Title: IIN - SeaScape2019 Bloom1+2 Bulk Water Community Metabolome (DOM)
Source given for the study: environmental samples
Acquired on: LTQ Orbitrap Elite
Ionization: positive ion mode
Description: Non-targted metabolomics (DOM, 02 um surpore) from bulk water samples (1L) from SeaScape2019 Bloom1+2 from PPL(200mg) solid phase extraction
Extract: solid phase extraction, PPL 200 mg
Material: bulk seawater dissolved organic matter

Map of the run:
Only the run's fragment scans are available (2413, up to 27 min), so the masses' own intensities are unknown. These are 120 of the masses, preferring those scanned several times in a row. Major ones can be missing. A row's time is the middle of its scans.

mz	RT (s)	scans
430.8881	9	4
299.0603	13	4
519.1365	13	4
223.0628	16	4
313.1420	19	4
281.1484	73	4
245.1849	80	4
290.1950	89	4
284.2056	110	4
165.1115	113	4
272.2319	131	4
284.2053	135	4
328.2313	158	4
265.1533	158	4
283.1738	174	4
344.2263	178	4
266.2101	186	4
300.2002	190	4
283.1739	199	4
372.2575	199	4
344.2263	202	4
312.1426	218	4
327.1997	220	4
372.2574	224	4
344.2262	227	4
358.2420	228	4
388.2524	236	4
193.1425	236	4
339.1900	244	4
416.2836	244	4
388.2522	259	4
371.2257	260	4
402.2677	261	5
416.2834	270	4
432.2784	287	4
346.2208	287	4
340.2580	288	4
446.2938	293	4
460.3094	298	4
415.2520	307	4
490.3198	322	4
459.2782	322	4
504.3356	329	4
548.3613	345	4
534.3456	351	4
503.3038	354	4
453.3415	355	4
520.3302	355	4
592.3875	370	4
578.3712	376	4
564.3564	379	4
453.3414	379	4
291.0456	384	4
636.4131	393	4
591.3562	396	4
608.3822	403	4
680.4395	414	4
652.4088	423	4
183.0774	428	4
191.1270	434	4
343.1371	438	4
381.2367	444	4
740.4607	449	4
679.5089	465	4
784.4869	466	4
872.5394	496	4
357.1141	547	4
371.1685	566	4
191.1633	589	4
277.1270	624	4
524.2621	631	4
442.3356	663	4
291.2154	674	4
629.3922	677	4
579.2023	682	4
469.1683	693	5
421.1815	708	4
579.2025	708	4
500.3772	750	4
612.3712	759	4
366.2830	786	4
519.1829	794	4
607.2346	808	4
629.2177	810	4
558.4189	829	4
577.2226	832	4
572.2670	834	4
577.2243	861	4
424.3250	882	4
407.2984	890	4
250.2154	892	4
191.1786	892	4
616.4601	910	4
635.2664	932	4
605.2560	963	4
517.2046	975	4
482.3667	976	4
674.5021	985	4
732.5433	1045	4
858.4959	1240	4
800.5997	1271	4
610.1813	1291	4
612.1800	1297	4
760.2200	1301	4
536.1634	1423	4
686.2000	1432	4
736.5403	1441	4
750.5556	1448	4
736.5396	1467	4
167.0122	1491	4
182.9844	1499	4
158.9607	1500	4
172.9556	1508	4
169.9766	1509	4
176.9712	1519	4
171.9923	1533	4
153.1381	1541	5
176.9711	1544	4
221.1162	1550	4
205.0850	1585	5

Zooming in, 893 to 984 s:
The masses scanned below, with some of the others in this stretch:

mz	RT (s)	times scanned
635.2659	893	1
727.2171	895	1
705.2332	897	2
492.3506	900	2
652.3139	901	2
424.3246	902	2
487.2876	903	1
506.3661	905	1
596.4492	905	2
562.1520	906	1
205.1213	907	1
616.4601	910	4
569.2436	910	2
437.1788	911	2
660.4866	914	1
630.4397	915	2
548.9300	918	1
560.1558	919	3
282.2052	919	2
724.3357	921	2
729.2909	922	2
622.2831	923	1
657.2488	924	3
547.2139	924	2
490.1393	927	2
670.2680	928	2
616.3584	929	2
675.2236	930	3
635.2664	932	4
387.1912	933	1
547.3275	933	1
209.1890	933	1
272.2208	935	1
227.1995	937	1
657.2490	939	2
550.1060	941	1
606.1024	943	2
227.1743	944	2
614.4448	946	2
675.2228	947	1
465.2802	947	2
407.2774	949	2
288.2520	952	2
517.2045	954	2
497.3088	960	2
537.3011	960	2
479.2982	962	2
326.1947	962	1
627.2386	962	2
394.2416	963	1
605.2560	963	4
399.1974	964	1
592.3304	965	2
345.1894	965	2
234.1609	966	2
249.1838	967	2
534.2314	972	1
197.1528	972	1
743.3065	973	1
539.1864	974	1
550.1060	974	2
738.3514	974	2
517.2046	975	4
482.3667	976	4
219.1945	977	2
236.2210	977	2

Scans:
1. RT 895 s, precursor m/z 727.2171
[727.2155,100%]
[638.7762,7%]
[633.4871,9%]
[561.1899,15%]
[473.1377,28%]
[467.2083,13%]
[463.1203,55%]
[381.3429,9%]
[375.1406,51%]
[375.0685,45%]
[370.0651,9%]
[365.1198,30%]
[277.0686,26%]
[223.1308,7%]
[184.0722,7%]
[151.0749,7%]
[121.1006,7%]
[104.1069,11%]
Ion formula probably C34H40NaO16+. Confidence 0.79.

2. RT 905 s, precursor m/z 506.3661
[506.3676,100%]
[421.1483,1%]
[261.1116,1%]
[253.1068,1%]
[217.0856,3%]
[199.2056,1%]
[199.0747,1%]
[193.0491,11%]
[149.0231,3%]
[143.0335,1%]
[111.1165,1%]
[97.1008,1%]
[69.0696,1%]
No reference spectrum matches. No formula scored well. Low-mass fragments fit 143.0335 C6H7O4+, 111.1165 C8H15+, 97.1008 C7H13+, 69.0696 C5H9+.

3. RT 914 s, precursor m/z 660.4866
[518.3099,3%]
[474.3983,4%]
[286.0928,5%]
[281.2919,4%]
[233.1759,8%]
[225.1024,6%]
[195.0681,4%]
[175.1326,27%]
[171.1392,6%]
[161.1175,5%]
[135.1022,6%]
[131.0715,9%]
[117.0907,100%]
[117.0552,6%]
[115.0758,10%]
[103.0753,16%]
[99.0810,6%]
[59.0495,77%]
Ion formula probably C32H70NO12+. This spectrum alone may not be enough to confirm it. Confidence 0.56.

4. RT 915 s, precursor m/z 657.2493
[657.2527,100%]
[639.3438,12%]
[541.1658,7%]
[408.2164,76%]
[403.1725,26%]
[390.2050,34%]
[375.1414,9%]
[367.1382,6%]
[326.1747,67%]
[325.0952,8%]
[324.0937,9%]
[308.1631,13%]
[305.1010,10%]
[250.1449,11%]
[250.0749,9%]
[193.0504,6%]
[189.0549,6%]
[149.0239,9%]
Ion formula probably C32H42NaO13+. A better scan would help confirm this.

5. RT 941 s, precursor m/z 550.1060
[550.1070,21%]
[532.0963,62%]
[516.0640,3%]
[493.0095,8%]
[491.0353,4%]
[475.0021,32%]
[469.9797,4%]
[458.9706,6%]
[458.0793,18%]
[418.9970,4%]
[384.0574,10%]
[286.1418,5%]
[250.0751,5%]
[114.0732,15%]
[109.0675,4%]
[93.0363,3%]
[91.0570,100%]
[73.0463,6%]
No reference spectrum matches. No formula scored well. Losses from the precursor: H2O to 532.0963.

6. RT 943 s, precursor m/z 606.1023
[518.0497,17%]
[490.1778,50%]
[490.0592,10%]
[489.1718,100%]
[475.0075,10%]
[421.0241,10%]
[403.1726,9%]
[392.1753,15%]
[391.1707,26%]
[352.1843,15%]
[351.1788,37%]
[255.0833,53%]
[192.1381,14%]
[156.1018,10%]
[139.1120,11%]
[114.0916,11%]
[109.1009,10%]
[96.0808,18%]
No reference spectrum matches. No formula scored well. Low-mass fragments fit 156.1018 C8H14NO2+, 139.1120 C9H15O+, 114.0916 C6H12NO+, 109.1009 C8H13+, 96.0808 C6H10N+.

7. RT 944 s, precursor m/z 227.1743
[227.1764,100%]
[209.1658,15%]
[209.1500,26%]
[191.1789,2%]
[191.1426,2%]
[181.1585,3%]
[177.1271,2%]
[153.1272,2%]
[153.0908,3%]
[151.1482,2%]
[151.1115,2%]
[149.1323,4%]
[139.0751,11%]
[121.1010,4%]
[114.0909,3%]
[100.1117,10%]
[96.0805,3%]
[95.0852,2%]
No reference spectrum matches. No formula scored well. Low-mass fragments fit 149.1323 C11H17+, 139.0751 C8H11O2+, 121.1010 C9H13+, 114.0909 C6H12NO+, 100.1117 C6H14N+.

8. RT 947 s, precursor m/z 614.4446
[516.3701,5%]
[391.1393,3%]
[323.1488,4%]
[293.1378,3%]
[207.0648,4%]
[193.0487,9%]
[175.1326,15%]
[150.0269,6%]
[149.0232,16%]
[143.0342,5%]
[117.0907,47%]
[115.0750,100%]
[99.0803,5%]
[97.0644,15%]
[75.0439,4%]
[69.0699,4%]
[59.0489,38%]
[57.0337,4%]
Likely formula C30H60O11 ([M+NH4]+, ion C30H64NO11+). Confidence 0.86. Likely class: Organooxygen compounds.

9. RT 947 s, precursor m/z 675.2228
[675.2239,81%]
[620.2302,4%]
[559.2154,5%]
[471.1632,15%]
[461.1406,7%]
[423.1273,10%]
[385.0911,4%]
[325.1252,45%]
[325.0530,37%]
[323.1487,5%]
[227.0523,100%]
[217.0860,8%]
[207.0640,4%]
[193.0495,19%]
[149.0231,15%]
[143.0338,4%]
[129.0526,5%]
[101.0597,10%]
Likely formula C31H40O15 ([M+Na]+, ion C31H40NaO15+). Confidence 0.84.

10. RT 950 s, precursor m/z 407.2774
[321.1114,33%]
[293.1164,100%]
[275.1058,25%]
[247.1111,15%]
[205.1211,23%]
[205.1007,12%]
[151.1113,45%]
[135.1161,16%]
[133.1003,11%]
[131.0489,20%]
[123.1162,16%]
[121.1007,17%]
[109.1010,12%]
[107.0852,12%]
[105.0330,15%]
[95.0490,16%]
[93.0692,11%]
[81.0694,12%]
Ion formula probably C24H39O5+. Confidence 0.65.

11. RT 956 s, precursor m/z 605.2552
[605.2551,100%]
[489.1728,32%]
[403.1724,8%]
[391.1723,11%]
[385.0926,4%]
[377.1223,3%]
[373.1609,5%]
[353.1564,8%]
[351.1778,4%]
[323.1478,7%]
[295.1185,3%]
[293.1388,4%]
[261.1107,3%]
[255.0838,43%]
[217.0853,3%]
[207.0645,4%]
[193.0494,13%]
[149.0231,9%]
Likely formula C29H42O12 ([M+Na]+, ion C29H42NaO12+). A better scan would help confirm this. Confidence 0.80.

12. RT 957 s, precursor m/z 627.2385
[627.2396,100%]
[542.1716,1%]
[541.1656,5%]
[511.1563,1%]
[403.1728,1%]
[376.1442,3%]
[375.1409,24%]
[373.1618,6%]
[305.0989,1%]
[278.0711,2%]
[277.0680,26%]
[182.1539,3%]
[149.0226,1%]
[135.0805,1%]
Appears at about the same time as scan 11, and the two masses fit one molecule, C29H42O12, as [M+Na]+ there and [M+2Na-H]+ here. From this scan alone: Likely formula C31H40O12 ([M+Na]+, ion C31H40NaO12+). Confidence 0.89.

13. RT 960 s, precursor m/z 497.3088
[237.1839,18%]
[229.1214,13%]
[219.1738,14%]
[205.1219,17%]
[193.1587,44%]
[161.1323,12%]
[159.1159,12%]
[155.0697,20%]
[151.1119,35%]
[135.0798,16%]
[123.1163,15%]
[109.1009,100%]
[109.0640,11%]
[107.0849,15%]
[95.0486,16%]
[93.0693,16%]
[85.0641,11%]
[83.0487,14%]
Likely formula C27H44O8 ([M+H]+, ion C27H45O8+). Confidence 0.82.

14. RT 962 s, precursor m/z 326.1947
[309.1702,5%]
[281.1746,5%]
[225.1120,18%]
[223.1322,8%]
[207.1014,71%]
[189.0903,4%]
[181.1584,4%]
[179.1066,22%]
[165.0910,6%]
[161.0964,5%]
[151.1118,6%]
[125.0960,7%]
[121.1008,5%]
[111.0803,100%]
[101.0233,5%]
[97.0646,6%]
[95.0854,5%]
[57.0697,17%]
Ion formula probably C17H28NO5+. Confidence 0.88.

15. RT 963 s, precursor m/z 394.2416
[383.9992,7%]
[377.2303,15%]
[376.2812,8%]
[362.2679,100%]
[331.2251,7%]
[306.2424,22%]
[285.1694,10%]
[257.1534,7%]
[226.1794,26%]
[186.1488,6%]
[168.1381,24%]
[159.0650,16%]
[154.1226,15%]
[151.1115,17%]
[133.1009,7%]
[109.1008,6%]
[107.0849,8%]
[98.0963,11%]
The ion is C18H36NO8+. This ion alone may not settle the call.

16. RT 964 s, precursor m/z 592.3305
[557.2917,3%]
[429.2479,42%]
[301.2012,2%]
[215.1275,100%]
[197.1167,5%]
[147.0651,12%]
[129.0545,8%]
Likely formula C28H46O12 ([M+NH4]+, ion C28H50NO12+). Confidence 0.95.
Structure candidates for C28H46O12 [M+NH4]+, most likely first: 22% CC(C)(COC(=O)CCCCC(=O)O)COC(=O)CCCCC(=O)OCC(C)(C)COC(=O)CCCCC(=O)O (in silico); 78% not listed

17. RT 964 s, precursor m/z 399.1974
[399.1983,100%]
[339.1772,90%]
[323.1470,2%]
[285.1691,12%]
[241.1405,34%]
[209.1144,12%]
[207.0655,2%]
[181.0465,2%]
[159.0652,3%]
Likely formula C18H32O8 ([M+Na]+, ion C18H32NaO8+). Confidence 1.00. Likely class: Glycerolipids.
Structure candidates for C18H32O8 [M+Na]+, most likely first: 9% COC(CCCCCCCC(=O)OC(COC(C)=O)COC(C)=O)OC (in silico); 6% COC(CCCCCCCC(=O)OCC(COC(C)=O)OC(C)=O)OC (in silico); 85% not listed

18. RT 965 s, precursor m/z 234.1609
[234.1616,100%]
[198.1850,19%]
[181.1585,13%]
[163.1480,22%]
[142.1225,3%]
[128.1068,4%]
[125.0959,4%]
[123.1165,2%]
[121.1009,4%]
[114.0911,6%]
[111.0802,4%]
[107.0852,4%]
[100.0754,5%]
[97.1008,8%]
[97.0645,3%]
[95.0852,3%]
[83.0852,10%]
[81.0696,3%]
Ion formula probably C12H25ClNO+. Confidence 0.79.

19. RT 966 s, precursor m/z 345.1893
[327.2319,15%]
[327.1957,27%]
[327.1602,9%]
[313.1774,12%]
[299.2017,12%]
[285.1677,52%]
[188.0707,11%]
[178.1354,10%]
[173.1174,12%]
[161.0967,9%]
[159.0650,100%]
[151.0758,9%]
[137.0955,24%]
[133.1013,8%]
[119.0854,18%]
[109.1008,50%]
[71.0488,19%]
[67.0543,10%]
Ion formula probably C17H29O7+.

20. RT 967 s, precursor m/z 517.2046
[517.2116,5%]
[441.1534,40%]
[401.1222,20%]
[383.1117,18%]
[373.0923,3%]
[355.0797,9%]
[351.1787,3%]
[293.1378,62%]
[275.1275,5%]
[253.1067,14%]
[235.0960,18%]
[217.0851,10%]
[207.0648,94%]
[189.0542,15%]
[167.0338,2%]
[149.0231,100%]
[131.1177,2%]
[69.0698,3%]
The ion is C27H33O10+. Confidence 0.92.

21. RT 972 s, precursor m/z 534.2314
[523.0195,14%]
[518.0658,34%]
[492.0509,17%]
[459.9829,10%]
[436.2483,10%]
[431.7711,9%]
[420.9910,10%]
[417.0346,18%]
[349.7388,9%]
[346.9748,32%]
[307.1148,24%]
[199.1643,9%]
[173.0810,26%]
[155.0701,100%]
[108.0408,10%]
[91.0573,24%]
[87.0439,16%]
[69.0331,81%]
Likely formula C27H32O10 ([M+NH4]+, ion C27H36NO10+). A better scan would help confirm this. Confidence 0.87.

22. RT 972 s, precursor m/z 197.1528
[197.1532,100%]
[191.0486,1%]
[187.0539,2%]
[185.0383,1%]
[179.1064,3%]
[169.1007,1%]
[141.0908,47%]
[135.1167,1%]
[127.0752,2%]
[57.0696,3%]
Likely formula C12H20O2 ([M+H]+, ion C12H21O2+). Confidence 0.88.

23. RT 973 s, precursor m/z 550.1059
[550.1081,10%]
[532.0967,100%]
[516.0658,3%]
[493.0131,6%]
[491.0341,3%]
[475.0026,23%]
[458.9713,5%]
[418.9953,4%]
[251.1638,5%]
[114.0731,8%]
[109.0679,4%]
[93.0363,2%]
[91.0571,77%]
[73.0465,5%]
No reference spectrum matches. Candidate ion formulas, none certain: C17H28NO17S+, score 0.12. Losses from the precursor: H2O to 532.0967.

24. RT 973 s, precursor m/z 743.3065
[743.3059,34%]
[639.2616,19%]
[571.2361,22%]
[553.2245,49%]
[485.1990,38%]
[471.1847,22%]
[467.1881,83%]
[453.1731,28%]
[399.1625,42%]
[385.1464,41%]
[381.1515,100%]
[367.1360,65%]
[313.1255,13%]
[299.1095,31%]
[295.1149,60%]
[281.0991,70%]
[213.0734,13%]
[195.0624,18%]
Likely formula C33H52O17 ([M+Na]+, ion C33H52NaO17+). Confidence 0.98. Likely class: Carboxylic acids and derivatives.
Structure candidates for C33H52O17 [M+Na]+, most likely first: 16% COC(=O)CC(C)OC(=O)CC(C)OC(=O)CC(C)OC(=O)CC(C)OC(=O)CC(C)OC(=O)CC(C)OC(=O)CC(C)OC(=O)CC(C)O (in silico); 84% not listed

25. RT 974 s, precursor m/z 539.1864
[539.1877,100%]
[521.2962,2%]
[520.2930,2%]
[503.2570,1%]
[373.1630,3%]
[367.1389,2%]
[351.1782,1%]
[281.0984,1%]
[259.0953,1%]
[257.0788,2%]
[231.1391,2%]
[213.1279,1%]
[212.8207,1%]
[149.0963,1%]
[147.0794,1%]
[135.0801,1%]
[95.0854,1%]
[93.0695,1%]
Appears at about the same time as scan 21, and together they fit one molecule, C27H32O10, as [M+NH4]+ there and [M+Na]+ here. So this ion is probably C27H32NaO10+.

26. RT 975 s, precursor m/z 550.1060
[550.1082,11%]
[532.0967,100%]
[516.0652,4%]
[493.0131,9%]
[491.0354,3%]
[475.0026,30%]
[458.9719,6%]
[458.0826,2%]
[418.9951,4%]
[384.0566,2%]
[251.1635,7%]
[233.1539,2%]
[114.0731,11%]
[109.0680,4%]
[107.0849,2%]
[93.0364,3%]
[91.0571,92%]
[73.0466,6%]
Ion C20H21FN9O5S2+; neutral C20H20FN9O5S2, RDBE 15; structure open.

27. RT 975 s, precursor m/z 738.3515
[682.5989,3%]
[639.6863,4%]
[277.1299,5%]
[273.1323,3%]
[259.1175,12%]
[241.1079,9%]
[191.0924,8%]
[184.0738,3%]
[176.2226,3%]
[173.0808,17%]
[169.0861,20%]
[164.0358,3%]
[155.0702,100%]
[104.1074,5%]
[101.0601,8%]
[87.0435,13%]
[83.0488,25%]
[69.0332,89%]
Appears at about the same time as scan 24, and the two masses fit one molecule, C33H52O17, as [M+Na]+ there and [M+NH4]+ here. The ion is then C33H56NO17+.
Structure candidates for C33H52O17 [M+NH4]+, most likely first: 20% COC(=O)CC(C)OC(=O)CC(C)OC(=O)CC(C)OC(=O)CC(C)OC(=O)CC(C)OC(=O)CC(C)OC(=O)CC(C)OC(=O)CC(C)O (in silico); 80% not listed

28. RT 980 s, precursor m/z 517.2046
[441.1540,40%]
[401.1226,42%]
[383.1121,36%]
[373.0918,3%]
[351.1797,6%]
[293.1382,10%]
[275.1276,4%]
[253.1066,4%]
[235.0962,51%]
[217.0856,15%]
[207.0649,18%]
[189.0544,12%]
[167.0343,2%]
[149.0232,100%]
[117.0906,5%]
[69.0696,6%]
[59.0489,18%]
Ion formula probably C27H33O10+. Confidence 0.81.

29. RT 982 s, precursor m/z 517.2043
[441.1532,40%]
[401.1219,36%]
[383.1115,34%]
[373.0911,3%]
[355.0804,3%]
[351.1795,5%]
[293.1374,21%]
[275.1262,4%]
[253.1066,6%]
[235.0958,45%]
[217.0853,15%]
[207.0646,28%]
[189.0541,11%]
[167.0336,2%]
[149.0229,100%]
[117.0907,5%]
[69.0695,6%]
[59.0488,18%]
Ion formula probably C27H33O10+. Confidence 0.81.

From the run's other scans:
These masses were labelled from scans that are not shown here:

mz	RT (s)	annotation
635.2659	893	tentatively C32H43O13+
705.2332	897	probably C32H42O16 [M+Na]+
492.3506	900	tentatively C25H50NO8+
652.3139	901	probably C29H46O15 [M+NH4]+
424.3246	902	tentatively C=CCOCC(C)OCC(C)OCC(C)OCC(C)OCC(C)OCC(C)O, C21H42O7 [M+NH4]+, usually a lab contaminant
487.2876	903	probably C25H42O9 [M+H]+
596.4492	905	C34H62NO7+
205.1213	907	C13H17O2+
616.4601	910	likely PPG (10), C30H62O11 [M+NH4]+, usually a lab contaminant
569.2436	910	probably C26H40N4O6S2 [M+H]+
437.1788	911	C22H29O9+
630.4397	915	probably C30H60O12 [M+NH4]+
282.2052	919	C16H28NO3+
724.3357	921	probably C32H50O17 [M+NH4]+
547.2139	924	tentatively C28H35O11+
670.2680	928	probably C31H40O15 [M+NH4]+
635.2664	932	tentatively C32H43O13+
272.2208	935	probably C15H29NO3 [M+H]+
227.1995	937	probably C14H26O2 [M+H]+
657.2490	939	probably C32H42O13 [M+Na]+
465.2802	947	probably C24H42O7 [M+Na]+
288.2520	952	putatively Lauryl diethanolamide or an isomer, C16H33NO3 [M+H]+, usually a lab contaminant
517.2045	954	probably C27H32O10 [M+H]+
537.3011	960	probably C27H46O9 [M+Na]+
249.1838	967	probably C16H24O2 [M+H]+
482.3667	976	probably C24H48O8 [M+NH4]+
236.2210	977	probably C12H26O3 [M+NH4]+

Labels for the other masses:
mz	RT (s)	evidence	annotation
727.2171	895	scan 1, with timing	tentatively C34H40NaO16+, though it may just be [M+2Na-H]+ of the molecule that gives 705.2332 (C32H42O16)
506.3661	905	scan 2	unknown
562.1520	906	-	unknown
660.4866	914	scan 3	tentatively C32H70NO12+
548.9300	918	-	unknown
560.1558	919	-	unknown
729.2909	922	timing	probably [M+Na]+ of the molecule that gives 724.3357 (C32H50O17)
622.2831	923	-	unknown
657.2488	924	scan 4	tentatively C32H42NaO13+
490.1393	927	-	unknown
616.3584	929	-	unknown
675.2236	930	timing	probably [M+Na]+ of the molecule that gives 670.2680 (C31H40O15)
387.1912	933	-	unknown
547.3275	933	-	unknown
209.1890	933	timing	probably [M+H-H2O]+ of the molecule that gives 227.1995 (C14H26O2)
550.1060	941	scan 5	unknown
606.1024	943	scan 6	unknown
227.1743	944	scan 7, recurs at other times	unknown (perhaps background, or a peak's tail)
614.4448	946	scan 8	probably C30H60O11 [M+NH4]+
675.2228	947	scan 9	probably C31H40O15 [M+Na]+
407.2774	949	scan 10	tentatively C24H39O5+
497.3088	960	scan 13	probably C27H44O8 [M+H]+
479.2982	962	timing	probably [M+H-H2O]+ of the molecule that gives 497.3088 (C27H44O8)
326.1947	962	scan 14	tentatively C17H28NO5+
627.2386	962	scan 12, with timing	probably C31H40O12 [M+Na]+, though it may just be [M+2Na-H]+ of the molecule that gives 605.2560 (C29H42O12)
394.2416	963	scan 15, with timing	probably [M+NH4]+ of the molecule that gives 399.1974 (C18H32O8)
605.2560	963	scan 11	probably C29H42O12 [M+Na]+
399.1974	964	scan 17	probably C18H32O8 [M+Na]+
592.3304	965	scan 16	probably C28H46O12 [M+NH4]+
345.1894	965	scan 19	tentatively C17H29O7+
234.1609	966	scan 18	tentatively C12H25ClNO+
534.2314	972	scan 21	probably C27H32O10 [M+NH4]+
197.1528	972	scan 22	probably C12H20O2 [M+H]+
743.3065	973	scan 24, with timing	probably [M+Na]+ of the molecule that gives 738.3514 (C33H52O17)
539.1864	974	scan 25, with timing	probably [M+Na]+ of the molecule that gives 534.2314 (C27H32O10)
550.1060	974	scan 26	C20H21FN9O5S2+
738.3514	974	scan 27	probably C33H52O17 [M+NH4]+
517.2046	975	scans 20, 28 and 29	C27H33O10+
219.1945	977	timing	probably [M+H]+ of the molecule that gives 236.2210 (C12H26O3)

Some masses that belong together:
- At 921 s, 2 masses probably come from one molecule, C32H50O17: 724.3357 [M+NH4]+ and 729.2909 [M+Na]+.
- At 928 s, 2 masses probably come from one molecule, C31H40O15: 670.2680 [M+NH4]+ and 675.2236 [M+Na]+.
- At 937 s, 2 masses probably come from one molecule, C14H26O2: 227.1995 [M+H]+ and 209.1890 [M+H-H2O]+.
- At 960 s, 2 masses probably come from one molecule, C27H44O8: 497.3088 [M+H]+ and 479.2982 [M+H-H2O]+.
- At 964 s, 2 masses probably come from one molecule, C18H32O8: 399.1974 [M+Na]+ and 394.2416 [M+NH4]+.
- At 972 s, 2 masses probably come from one molecule, C27H32O10: 534.2314 [M+NH4]+ and 539.1864 [M+Na]+.
- At 974 s, 2 masses probably come from one molecule, C33H52O17: 738.3514 [M+NH4]+ and 743.3065 [M+Na]+.
- At 977 s, 2 masses probably come from one molecule, C12H26O3: 236.2210 [M+NH4]+ and 219.1945 [M+H]+.